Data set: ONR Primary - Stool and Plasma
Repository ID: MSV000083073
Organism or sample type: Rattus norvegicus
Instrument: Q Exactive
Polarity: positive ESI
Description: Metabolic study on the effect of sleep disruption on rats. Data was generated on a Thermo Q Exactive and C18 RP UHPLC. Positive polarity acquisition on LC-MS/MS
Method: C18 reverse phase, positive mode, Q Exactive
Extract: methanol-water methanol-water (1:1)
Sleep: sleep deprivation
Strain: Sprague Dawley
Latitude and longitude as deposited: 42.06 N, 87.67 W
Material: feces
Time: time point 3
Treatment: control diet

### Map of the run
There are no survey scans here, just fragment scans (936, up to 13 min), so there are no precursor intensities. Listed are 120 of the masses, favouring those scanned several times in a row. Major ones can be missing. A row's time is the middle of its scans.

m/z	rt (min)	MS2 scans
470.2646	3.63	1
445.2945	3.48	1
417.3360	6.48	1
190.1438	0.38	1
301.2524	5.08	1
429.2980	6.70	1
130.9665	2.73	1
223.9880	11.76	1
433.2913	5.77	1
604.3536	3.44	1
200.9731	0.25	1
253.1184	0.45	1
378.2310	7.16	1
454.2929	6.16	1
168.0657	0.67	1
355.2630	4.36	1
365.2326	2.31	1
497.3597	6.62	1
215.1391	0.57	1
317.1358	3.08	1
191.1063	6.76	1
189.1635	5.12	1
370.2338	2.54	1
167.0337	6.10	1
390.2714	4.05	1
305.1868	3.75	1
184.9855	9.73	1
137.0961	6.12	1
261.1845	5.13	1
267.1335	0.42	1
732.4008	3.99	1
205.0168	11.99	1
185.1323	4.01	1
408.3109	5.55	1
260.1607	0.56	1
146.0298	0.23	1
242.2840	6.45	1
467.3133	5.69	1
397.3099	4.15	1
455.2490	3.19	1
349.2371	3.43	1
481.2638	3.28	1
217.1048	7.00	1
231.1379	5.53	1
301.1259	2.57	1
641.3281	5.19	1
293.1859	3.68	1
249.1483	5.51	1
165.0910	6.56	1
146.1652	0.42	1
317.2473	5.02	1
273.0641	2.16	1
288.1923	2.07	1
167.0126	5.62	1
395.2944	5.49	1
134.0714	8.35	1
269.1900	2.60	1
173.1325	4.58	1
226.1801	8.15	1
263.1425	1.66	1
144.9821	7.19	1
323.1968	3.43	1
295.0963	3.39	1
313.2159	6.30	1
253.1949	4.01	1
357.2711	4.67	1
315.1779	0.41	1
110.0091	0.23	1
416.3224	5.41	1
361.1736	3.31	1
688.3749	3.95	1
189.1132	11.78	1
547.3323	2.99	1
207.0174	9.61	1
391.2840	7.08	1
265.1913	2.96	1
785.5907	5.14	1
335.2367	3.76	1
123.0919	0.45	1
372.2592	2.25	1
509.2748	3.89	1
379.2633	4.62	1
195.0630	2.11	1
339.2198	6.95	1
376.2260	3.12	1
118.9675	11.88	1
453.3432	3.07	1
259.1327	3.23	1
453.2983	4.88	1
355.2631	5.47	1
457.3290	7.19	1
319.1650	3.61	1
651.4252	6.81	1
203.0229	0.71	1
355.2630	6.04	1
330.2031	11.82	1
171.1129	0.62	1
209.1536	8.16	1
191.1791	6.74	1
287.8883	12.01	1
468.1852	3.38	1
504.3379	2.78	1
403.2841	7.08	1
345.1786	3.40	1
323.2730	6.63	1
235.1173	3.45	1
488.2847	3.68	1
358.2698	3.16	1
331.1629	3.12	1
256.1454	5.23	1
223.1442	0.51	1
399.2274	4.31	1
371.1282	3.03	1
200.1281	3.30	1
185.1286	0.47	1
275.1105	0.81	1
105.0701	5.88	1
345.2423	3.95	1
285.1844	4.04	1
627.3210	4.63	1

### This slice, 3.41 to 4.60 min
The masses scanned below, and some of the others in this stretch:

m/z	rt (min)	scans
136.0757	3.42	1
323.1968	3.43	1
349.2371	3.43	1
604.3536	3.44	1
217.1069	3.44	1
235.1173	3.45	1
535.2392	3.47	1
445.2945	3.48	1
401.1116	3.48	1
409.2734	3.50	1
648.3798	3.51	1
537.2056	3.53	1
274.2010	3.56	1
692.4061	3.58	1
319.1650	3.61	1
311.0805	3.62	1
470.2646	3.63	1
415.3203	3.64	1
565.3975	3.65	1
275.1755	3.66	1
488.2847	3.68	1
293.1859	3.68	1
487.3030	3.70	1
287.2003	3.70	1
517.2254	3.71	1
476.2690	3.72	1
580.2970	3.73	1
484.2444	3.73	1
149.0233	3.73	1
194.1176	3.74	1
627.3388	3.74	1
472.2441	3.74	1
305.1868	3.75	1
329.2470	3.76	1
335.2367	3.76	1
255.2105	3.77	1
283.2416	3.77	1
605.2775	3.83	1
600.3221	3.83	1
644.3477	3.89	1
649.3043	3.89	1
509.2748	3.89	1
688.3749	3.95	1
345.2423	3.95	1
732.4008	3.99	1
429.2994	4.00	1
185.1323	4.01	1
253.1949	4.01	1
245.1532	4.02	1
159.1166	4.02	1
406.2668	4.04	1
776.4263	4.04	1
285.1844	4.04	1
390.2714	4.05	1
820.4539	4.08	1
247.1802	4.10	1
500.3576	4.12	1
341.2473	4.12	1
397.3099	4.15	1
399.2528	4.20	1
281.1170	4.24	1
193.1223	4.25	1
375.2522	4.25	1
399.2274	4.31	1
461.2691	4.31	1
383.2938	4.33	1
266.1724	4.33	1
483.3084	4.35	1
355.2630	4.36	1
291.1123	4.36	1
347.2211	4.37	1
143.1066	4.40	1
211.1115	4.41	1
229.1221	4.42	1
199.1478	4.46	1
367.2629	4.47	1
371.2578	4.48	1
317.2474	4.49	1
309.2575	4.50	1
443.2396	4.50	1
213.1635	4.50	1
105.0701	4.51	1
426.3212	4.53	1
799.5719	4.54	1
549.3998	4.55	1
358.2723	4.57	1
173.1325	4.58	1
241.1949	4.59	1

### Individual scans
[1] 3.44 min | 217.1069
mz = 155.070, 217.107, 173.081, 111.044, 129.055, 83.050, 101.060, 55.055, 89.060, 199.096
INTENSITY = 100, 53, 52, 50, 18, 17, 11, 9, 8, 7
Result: Composition C10H17O5+; not identified further. (p = 0.99).
Peak formulas, by exact mass: m/z 55.055 C4H7+ loss of C6H10O5 | m/z 83.050 C5H7O+ loss of C5H10O4 | m/z 89.060 C4H9O2+ loss of C6H8O3 | m/z 101.060 C5H9O2+ loss of C5H8O3 | m/z 111.044 C6H7O2+ loss of C4H10O3 | m/z 129.055 C6H9O3+ loss of C4H8O2 | m/z 155.070 C8H11O3+ loss of C2H6O2 | m/z 173.081 C8H13O4+ loss of C2H4O | m/z 199.096 C10H15O4+ loss of H2O | m/z 217.107 C10H17O5+ precursor

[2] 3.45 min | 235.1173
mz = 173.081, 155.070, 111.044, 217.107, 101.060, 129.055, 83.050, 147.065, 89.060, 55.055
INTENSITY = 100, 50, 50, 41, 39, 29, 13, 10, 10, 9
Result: [M+H]+ of C10H18O6; best candidate, uncertain: 6-[2-(2-hydroxyethoxy)ethoxy]-6-oxohexanoic acid, O=C(O)CCCCC(=O)OCCOCCO. (p = 0.53). Likely class: Hydroxy acids and derivatives.
Peak formulas, by exact mass: m/z 55.055 C4H7+ loss of C6H12O6 | m/z 83.050 C5H7O+ loss of C5H12O5 | m/z 89.060 C4H9O2+ loss of C6H10O4 | m/z 101.060 C5H9O2+ loss of C5H10O4 | m/z 111.044 C6H7O2+ | m/z 129.055 C6H9O3+ loss of C4H10O3 | m/z 147.065 C6H11O4+ loss of C4H8O2 | m/z 155.070 C8H11O3+ | m/z 173.081 C8H13O4+ loss of C2H6O2 | m/z 217.107 C10H17O5+ loss of H2O
Possible structures for C10H18O6 [M+H]+ (probability): 6-[2-(2-hydroxyethoxy)ethoxy]-6-oxohexanoic acid, O=C(O)CCCCC(=O)OCCOCCO: 53% | bis(2-hydroxyethyl) hexanedioate, O=C(CCCCC(=O)OCCO)OCCO: 18% | not listed: 29%

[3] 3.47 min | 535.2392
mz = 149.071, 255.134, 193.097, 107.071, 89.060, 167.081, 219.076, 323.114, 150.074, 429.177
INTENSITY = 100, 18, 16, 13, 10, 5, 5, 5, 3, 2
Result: Fragments with one fitting formula: 107.071 C4H11O3+, 89.060 C4H9O2+.

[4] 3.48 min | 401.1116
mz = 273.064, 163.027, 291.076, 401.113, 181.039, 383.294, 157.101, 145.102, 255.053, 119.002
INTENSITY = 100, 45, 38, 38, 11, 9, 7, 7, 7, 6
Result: Fragments with one fitting formula: 157.101 C12H13+, 145.102 C11H13+.

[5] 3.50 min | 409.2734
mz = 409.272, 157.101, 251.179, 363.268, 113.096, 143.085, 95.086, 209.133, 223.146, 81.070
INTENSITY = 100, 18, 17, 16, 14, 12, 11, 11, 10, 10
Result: The ion is best explained as C27H37O3+.
Peak formulas, by exact mass: m/z 81.070 C6H9+ | m/z 95.086 C7H11+ | m/z 113.096 C7H13O+ | m/z 143.085 C11H11+ | m/z 157.101 C12H13+ | m/z 209.133 C16H17+ | m/z 251.179 C19H23+ loss of C8H14O3 | m/z 363.268 C26H35O+ loss of CH2O2 | m/z 409.272 C27H37O3+ precursor

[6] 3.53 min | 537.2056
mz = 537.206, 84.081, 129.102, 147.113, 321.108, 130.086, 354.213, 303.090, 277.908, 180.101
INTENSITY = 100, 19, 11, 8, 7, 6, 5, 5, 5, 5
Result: [M+H]+ of C29H32N2O6S; best candidate, uncertain: Semotiadil, COc1ccc(OCCCN(C)CCOc2ccc3c(c2)OCO3)c(C2Sc3ccccc3N(C)C2=O)c1. (p = 0.56).
Peak formulas, by exact mass: m/z 84.081 C5H10N+ | m/z 129.102 C6H13N2O+ | m/z 130.086 C6H12NO2+ | m/z 147.113 C6H15N2O2+ | m/z 180.101 C10H14NO2+ | m/z 303.090 C13H19O6S+ | m/z 321.108 C15H17N2O6+ | m/z 537.206 C29H33N2O6S+ precursor

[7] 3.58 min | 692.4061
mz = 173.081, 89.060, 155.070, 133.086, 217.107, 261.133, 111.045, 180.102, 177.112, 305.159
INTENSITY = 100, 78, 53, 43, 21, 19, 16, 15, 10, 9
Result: Tentatively O=C(O)CCCCC(=O)OCCOCCOCCOCCOCCOCCOCCOCCOCCOCCOCCOCCO or a related isomer (C30H58O16, [M+NH4]+). (p = 0.51).
Peak formulas, by exact mass: m/z 89.060 C4H9O2+ | m/z 111.045 C6H7O2+ | m/z 133.086 C6H13O3+ | m/z 155.070 C8H11O3+ | m/z 173.081 C8H13O4+ | m/z 177.112 C8H17O4+ | m/z 180.102 C10H14NO2+ | m/z 217.107 C10H17O5+ | m/z 261.133 C12H21O6+ | m/z 305.159 C14H25O7+
Possible structures for C30H58O16 [M+NH4]+ (probability): O=C(O)CCCCC(=O)OCCOCCOCCOCCOCCOCCOCCOCCOCCOCCOCCOCCO: 37% | not listed: 63%

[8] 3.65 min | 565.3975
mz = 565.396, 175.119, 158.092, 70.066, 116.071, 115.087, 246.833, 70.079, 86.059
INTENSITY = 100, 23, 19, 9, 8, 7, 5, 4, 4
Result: [M+H]+ of C30H52N4O6; probably Arg-CA, CC(CCC(=O)NC(CCCNC(=N)N)C(=O)O)C1CCC2C3C(O)CC4CC(O)CCC4(C)C3CC(O)C12C or a near isomer. (p = 0.70). Likely class: Steroids and steroid derivatives.
Peak formulas, by exact mass: m/z 70.066 C4H8N+ | m/z 115.087 C5H11N2O+ | m/z 116.071 C5H10NO2+ | m/z 158.092 C6H12N3O2+ | m/z 175.119 C6H15N4O2+ | m/z 565.396 C30H53N4O6+ precursor

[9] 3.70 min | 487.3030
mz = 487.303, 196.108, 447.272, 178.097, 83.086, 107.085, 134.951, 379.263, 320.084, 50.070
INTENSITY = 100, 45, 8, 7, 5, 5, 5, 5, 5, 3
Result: Best ion formula, uncertain: C25H39N6O4+. This scan alone may not settle the call. (p = 0.89).
Peak formulas, by exact mass: m/z 83.086 C6H11+ | m/z 107.085 C8H11+ | m/z 178.097 C9H12N3O+ | m/z 196.108 C9H14N3O2+ | m/z 447.272 C22H35N6O4+ loss of C3H4 | m/z 487.303 C25H39N6O4+ precursor

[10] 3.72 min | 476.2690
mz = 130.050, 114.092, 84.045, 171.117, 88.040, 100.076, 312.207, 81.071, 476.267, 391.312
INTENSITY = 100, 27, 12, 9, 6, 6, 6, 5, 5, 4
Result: Fragments with one fitting formula: 171.117 C13H15+, 130.050 C5H8NO3+, 114.092 C6H12NO+, 100.076 C5H10NO+, 88.040 C3H6NO2+, 84.045 C4H6NO+, 81.071 C6H9+. Tentative formulas, best first: C23H44NO5P2+ 0.20.

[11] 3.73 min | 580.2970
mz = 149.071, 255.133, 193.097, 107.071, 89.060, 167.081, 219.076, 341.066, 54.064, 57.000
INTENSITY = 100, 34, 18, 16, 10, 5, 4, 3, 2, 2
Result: Fragments with one fitting formula: 107.071 C4H11O3+, 89.060 C4H9O2+.

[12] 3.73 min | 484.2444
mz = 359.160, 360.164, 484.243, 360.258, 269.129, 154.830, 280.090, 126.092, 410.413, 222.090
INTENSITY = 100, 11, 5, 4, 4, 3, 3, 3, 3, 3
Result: Best ion formula, uncertain: C26H34N3O6+. (p = 0.66).
Peak formulas, by exact mass: m/z 359.160 C19H23N2O5+ loss of C7H11NO | m/z 484.243 C26H34N3O6+ precursor

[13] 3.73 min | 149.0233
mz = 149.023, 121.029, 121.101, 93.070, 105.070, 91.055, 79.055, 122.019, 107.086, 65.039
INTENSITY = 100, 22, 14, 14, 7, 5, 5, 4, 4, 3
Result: Composition C8H5O3+; not identified further.

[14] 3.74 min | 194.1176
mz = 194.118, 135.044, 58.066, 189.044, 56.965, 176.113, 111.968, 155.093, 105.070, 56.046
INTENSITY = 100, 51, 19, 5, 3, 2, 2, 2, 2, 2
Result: [M]+ of C11H16NO2; best candidate, uncertain: (4-carboxyphenyl)methyl-trimethylazanium, C[N+](C)(C)Cc1ccc(C(=O)O)cc1. (p = 0.56).
Peak formulas, by exact mass: m/z 58.066 C3H8N+ loss of C8H8O2 | m/z 105.070 C8H9+ loss of C3H7NO2 | m/z 135.044 C8H7O2+ loss of C3H9N | m/z 194.118 C11H16NO2+ precursor
Possible structures for C11H16NO2 [M]+ (probability): (4-carboxyphenyl)methyl-trimethylazanium, C[N+](C)(C)Cc1ccc(C(=O)O)cc1: 56% | (3-carboxyphenyl)methyl-trimethylazanium, C[N+](C)(C)Cc1cccc(C(=O)O)c1: 6% | not listed: 38%

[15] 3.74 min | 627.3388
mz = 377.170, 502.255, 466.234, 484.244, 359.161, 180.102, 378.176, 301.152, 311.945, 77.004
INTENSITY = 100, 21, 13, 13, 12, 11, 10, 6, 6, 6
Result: Best ion formula, uncertain: C33H47N4O8+. (p = 0.63).
Peak formulas, by exact mass: m/z 180.102 C10H14NO2+ | m/z 359.161 C19H23N2O5+ | m/z 377.170 C19H25N2O6+ | m/z 466.234 C26H32N3O5+ loss of C7H15NO3 | m/z 484.244 C26H34N3O6+ loss of C7H13NO2 | m/z 502.255 C26H36N3O7+ loss of C7H11NO

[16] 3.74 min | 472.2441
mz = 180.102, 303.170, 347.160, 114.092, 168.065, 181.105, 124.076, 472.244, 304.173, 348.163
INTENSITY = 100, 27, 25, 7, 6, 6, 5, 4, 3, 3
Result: Fragments with one fitting formula: 124.076 C7H10NO+, 114.092 C6H12NO+.

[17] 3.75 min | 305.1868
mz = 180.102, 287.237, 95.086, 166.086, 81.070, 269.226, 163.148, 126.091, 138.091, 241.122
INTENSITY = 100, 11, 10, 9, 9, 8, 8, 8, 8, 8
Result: Best ion formula, uncertain: C17H25N2O3+. This scan alone may not settle the call. (p = 0.76).
Peak formulas, by exact mass: m/z 81.070 C6H9+ | m/z 95.086 C7H11+ | m/z 126.091 C7H12NO+ loss of C10H13NO2 | m/z 138.091 C8H12NO+ loss of C9H13NO2 | m/z 163.148 C12H19+ loss of C5H6N2O3 | m/z 166.086 C9H12NO2+ loss of C8H13NO | m/z 180.102 C10H14NO2+ loss of C7H11NO | m/z 241.122 C16H17O2+

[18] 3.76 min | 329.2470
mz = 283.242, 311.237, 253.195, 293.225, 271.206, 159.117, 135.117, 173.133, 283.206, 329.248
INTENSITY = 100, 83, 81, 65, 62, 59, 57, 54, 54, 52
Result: Composition C22H33O2+; not identified further. (p = 1.00).
Peak formulas, by exact mass: m/z 135.117 C10H15+ loss of C12H18O2 | m/z 159.117 C12H15+ loss of C10H18O2 | m/z 173.133 C13H17+ loss of C9H16O2 | m/z 253.195 C19H25+ loss of C3H8O2 | m/z 271.206 C19H27O+ loss of C3H6O | m/z 283.206 C20H27O+ loss of C2H6O | m/z 283.242 C21H31+ loss of CH2O2 | m/z 311.237 C22H31O+ loss of H2O | m/z 329.248 C22H33O2+ precursor

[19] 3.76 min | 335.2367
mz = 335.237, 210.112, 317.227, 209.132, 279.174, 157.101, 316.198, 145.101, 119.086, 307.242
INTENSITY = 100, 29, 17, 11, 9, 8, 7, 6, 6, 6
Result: Probably not a sample metabolite as such: calcium adduct ion, CaC18H35N2O+. (p = 0.54)

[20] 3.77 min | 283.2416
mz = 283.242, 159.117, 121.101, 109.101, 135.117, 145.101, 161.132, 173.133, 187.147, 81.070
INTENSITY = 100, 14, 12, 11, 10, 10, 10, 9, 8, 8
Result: Composition C21H31+; not identified further. (p = 0.95).
Peak formulas, by exact mass: m/z 81.070 C6H9+ | m/z 109.101 C8H13+ loss of C13H18 | m/z 121.101 C9H13+ loss of C12H18 | m/z 135.117 C10H15+ loss of C11H16 | m/z 145.101 C11H13+ loss of C10H18 | m/z 159.117 C12H15+ loss of C9H16 | m/z 161.132 C12H17+ loss of C9H14 | m/z 173.133 C13H17+ loss of C8H14 | m/z 283.242 C21H31+ precursor
Possible structures for C21H34O2 [M+H-2H2O]+ (probability): C=CC1CCC2C3C(O)CC4CC(O)CCC4(C)C3CCC12C: 8% | C=CC1CCC2C3CCC4CC(O)CCC4(C)C3CC(O)C12C: 8% | not listed: 84%

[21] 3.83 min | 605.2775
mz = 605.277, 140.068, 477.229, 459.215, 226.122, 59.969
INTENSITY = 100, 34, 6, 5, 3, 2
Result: Best ion formula, uncertain: C26H46NaO14+. Another ion of the same compound would help confirm this.

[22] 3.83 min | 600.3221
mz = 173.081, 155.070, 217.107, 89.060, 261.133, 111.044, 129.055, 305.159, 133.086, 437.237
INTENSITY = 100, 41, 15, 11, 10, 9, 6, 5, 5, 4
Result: Best ion formula, uncertain: C26H50NO14+. (p = 0.80). Likely class: Carboxylic acids and derivatives.
Peak formulas, by exact mass: m/z 89.060 C4H9O2+ | m/z 111.044 C6H7O2+ | m/z 129.055 C6H9O3+ | m/z 133.086 C6H13O3+ | m/z 155.070 C8H11O3+ | m/z 173.081 C8H13O4+ | m/z 217.107 C10H17O5+ | m/z 261.133 C12H21O6+ | m/z 305.159 C14H25O7+ | m/z 437.237 C20H37O10+ loss of C6H13NO4

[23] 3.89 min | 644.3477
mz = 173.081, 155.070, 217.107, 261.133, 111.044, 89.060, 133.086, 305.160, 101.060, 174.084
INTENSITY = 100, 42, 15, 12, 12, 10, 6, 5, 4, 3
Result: Best ion formula, uncertain: C28H54NO15+. (p = 0.77). Likely class: Carboxylic acids and derivatives.
Peak formulas, by exact mass: m/z 89.060 C4H9O2+ | m/z 111.044 C6H7O2+ | m/z 133.086 C6H13O3+ | m/z 155.070 C8H11O3+ | m/z 173.081 C8H13O4+ | m/z 217.107 C10H17O5+ | m/z 305.160 C14H25O7+

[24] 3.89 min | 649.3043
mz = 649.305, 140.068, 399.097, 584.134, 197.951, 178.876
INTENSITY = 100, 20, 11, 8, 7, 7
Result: Best ion formula, uncertain: C28H50NaO15+. Another ion of the same compound would help confirm this.

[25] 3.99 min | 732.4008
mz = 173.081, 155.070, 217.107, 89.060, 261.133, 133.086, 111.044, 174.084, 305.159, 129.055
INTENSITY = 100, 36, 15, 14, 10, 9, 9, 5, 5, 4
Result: Best ion formula, uncertain: C32H62NO17+. (p = 0.85). Likely class: Carboxylic acids and derivatives.
Peak formulas, by exact mass: m/z 89.060 C4H9O2+ | m/z 111.044 C6H7O2+ | m/z 133.086 C6H13O3+ | m/z 155.070 C8H11O3+ | m/z 173.081 C8H13O4+ | m/z 217.107 C10H17O5+ | m/z 261.133 C12H21O6+ | m/z 305.159 C14H25O7+
Possible structures for C32H58O17 [M+NH4]+ (probability): O=C(O)CCCCC(=O)OCCOCCOCCOCCOCCOCCOCCOCCOCCOCCOC(=O)CCCCC(=O)O: 10% | not listed: 90%

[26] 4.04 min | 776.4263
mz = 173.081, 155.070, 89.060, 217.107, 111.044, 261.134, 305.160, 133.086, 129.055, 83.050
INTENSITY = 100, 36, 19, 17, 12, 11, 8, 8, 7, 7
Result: Fragments with one fitting formula: 133.086 C6H13O3+, 129.055 C6H9O3+, 111.044 C6H7O2+, 89.060 C4H9O2+, 83.050 C5H7O+.

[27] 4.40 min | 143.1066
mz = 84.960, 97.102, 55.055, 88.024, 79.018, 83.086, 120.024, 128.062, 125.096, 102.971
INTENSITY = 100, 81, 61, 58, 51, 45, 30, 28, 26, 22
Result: Ion C8H15O2+, likely [M+H]+ of C8H14O2; structure open. Some main peaks are unassigned, so the spectrum may be mixed.

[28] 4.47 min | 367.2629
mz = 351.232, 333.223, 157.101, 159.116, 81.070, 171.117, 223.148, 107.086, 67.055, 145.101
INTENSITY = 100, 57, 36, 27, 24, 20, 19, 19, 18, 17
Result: Best ion formula, uncertain: C25H35O2+. (p = 0.64).
Peak formulas, by exact mass: m/z 67.055 C5H7+ | m/z 81.070 C6H9+ | m/z 107.086 C8H11+ | m/z 145.101 C11H13+ | m/z 157.101 C12H13+ | m/z 159.116 C12H15+ | m/z 171.117 C13H15+ loss of C12H20O2 | m/z 223.148 C17H19+ loss of C8H16O2 | m/z 333.223 C24H29O+ | m/z 351.232 C24H31O2+ loss of CH4
Possible structures for C25H38O4 [M+H-2H2O]+ (probability): 5beta-Cholanic acid 3,7-dione methyl ester, COC(=O)CCC(C)C1CCC2C3C(=O)CC4CC(=O)CCC4(C)C3CCC12C: 5% | COC(=O)CCC(C)C1CCC2C3C(=O)CC4C5OC5CCC4(C)C3CCC12C: 4% | Methyl 3,6-dioxo-5beta-cholan-24-oate, COC(=O)CCC(C)C1CCC2C3CC(=O)C4CC(=O)CCC4(C)C3CCC12C: 4% | not listed: 87%

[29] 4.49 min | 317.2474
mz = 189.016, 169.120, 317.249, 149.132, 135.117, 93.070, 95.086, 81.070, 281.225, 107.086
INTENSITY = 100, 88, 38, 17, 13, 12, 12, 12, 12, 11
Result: Composition C21H33O2+; not identified further.

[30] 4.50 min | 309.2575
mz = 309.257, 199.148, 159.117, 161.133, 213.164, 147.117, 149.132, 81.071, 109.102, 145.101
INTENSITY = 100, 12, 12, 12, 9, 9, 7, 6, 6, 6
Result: Best ion formula, uncertain: C23H33+. This spectrum alone may not be enough to confirm it. (p = 0.66).
Peak formulas, by exact mass: m/z 81.071 C6H9+ | m/z 109.102 C8H13+ | m/z 145.101 C11H13+ loss of C12H20 | m/z 147.117 C11H15+ loss of C12H18 | m/z 149.132 C11H17+ loss of C12H16 | m/z 159.117 C12H15+ loss of C11H18 | m/z 161.133 C12H17+ loss of C11H16 | m/z 199.148 C15H19+ loss of C8H14 | m/z 213.164 C16H21+ loss of C7H12 | m/z 309.257 C23H33+ precursor

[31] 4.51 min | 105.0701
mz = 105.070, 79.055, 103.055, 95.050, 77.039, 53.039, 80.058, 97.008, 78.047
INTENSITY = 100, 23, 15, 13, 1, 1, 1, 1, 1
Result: Composition C8H9+; not identified further.

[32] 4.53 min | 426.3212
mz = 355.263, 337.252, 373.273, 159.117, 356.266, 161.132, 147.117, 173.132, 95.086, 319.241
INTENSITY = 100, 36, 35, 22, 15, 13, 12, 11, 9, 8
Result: [M+NH4]+ of C24H40O5, probably Muricholic acid, CC(CCC(=O)O)C1CCC2C3C(O)C(O)C4CC(O)CCC4(C)C3CCC12C. (p = 0.73). Likely class: Steroids and steroid derivatives.
Peak formulas, by exact mass: m/z 95.086 C7H11+ | m/z 147.117 C11H15+ | m/z 159.117 C12H15+ | m/z 161.132 C12H17+ | m/z 173.132 C13H17+ | m/z 337.252 C24H33O+ | m/z 355.263 C24H35O2+ | m/z 373.273 C24H37O3+ loss of 2 H2O + NH3
Possible structures for C24H40O5 [M+NH4]+ (probability): Muricholic acid, CC(CCC(=O)O)C1CCC2C3C(O)C(O)C4CC(O)CCC4(C)C3CCC12C: 73% | CC(CCC(=O)O)C1CCC2C3C(O)CC4CC(O)CCC4(C)C3C(O)CC12C: 5% | not listed: 22%

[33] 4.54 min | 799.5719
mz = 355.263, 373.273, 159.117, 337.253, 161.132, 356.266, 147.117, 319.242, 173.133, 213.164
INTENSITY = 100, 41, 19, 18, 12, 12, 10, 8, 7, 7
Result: Best ion formula, uncertain: C48H79O9+. Another ion of the same compound would help confirm this. (p = 0.88).
Peak formulas, by exact mass: m/z 147.117 C11H15+ | m/z 159.117 C12H15+ | m/z 161.132 C12H17+ | m/z 173.133 C13H17+ | m/z 213.164 C16H21+ | m/z 319.242 C24H31+ | m/z 337.253 C24H33O+ | m/z 355.263 C24H35O2+ | m/z 373.273 C24H37O3+

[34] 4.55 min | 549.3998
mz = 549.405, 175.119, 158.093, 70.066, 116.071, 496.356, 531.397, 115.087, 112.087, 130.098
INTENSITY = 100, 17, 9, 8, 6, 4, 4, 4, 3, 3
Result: Ion C30H53N4O5+, likely [M+H]+ of C30H52N4O5; structure open. (p = 0.89). Likely class: Steroids and steroid derivatives.
Peak formulas, by exact mass: m/z 70.066 C4H8N+ | m/z 112.087 C5H10N3+ | m/z 115.087 C5H11N2O+ | m/z 116.071 C5H10NO2+ | m/z 130.098 C5H12N3O+ | m/z 158.093 C6H12N3O2+ | m/z 175.119 C6H15N4O2+ | m/z 496.356 C30H46N3O3+ loss of 2 H2O + NH3 | m/z 549.405 C30H53N4O5+ precursor

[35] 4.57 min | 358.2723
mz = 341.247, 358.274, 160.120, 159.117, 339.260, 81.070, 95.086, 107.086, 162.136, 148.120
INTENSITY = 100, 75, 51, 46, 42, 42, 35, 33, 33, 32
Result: Mass differences fit NH3 to 341.247. Fragments with one fitting formula: 107.086 C8H11+, 95.086 C7H11+, 81.070 C6H9+.

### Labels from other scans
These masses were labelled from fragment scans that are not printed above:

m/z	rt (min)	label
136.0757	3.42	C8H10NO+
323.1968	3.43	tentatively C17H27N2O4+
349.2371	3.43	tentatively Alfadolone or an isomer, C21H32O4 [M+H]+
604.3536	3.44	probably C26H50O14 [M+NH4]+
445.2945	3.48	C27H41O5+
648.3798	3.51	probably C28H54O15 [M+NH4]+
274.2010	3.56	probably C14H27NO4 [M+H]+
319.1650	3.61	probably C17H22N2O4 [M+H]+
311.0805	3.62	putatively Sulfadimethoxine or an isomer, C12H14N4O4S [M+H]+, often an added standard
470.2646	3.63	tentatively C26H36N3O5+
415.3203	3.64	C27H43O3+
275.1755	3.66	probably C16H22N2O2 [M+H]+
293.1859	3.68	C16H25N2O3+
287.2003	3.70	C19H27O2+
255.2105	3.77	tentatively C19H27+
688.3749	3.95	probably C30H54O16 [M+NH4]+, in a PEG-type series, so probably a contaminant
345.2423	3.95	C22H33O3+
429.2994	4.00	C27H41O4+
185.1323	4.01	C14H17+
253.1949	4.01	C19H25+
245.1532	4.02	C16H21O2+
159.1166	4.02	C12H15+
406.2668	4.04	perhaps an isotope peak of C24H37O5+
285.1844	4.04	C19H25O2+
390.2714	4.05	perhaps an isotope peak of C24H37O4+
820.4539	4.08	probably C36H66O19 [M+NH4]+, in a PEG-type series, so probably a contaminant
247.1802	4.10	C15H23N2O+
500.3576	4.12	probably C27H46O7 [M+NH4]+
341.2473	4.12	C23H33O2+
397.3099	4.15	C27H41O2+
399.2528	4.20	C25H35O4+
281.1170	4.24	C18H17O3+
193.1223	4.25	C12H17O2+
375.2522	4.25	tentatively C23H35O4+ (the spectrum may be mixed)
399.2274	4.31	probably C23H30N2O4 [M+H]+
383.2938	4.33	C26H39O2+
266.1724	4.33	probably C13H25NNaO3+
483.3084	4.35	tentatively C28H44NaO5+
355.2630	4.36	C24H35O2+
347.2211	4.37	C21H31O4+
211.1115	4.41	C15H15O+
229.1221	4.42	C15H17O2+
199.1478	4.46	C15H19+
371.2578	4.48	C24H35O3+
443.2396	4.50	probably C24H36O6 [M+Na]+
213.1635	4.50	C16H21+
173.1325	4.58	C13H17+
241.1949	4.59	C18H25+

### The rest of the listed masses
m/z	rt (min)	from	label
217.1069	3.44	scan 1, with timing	probably [M+H-H2O]+ of the molecule that gives 235.1173 (C10H18O6), usually a lab contaminant
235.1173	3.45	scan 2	tentatively 6-[2-(2-hydroxyethoxy)ethoxy]-6-oxohexanoic acid, C10H18O6 [M+H]+, usually a lab contaminant
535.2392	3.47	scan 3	unlabelled
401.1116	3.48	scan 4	unlabelled
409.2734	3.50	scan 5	C27H37O3+
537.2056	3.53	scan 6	tentatively Semotiadil, C29H32N2O6S [M+H]+
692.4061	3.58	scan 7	tentatively O=C(O)CCCCC(=O)OCCOCCOCCOCCOCCOCCOCCOCCOCCOCCOCCOCCO or an isomer, C30H58O16 [M+NH4]+, usually a lab contaminant
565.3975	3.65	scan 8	likely Arg-CA or an isomer, C30H52N4O6 [M+H]+
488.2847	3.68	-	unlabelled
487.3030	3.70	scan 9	tentatively C25H39N6O4+
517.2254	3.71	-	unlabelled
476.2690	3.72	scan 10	unlabelled
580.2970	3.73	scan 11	unlabelled
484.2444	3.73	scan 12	tentatively C26H34N3O6+
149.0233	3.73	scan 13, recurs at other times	probably C8H5O3+ (perhaps background, or a peak's tail)
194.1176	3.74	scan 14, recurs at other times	tentatively (4-carboxyphenyl)methyl-trimethylazanium, C11H16NO2 [M]+, usually a lab contaminant (perhaps background, or a peak's tail)
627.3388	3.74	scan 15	tentatively C33H47N4O8+
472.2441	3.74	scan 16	unlabelled
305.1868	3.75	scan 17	tentatively C17H25N2O3+
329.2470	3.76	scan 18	C22H33O2+
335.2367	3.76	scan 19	probably a calcium adduct ion
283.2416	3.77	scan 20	C21H31+
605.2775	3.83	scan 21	tentatively C26H46NaO14+
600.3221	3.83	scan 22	tentatively C26H50NO14+, in a PEG-type series, so probably a contaminant
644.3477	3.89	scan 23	tentatively C28H54NO15+, in a PEG-type series, so probably a contaminant
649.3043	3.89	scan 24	tentatively C28H50NaO15+
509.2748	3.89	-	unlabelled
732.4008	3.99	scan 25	tentatively C32H62NO17+, in a PEG-type series, so probably a contaminant
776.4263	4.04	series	likely a PEG-type polymer or detergent, in a series with steps of C2H4O
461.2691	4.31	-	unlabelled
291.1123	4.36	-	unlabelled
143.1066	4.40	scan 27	probably C8H14O2 [M+H]+ (the spectrum may be mixed)
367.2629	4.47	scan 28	tentatively C25H35O2+
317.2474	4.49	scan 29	probably C21H33O2+
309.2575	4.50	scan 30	tentatively C23H33+
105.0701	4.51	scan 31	probably C8H9+
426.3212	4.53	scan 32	likely Muricholic acid, C24H40O5 [M+NH4]+
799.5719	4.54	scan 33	tentatively C48H79O9+
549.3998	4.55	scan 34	probably C30H52N4O5 [M+H]+
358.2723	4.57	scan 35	unlabelled

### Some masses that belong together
- At 3.45 min, 2 masses probably come from one molecule, tentatively 6-[2-(2-hydroxyethoxy)ethoxy]-6-oxohexanoic acid (C10H18O6), usually a lab contaminant: 235.1173 [M+H]+ and 217.1069 [M+H-H2O]+.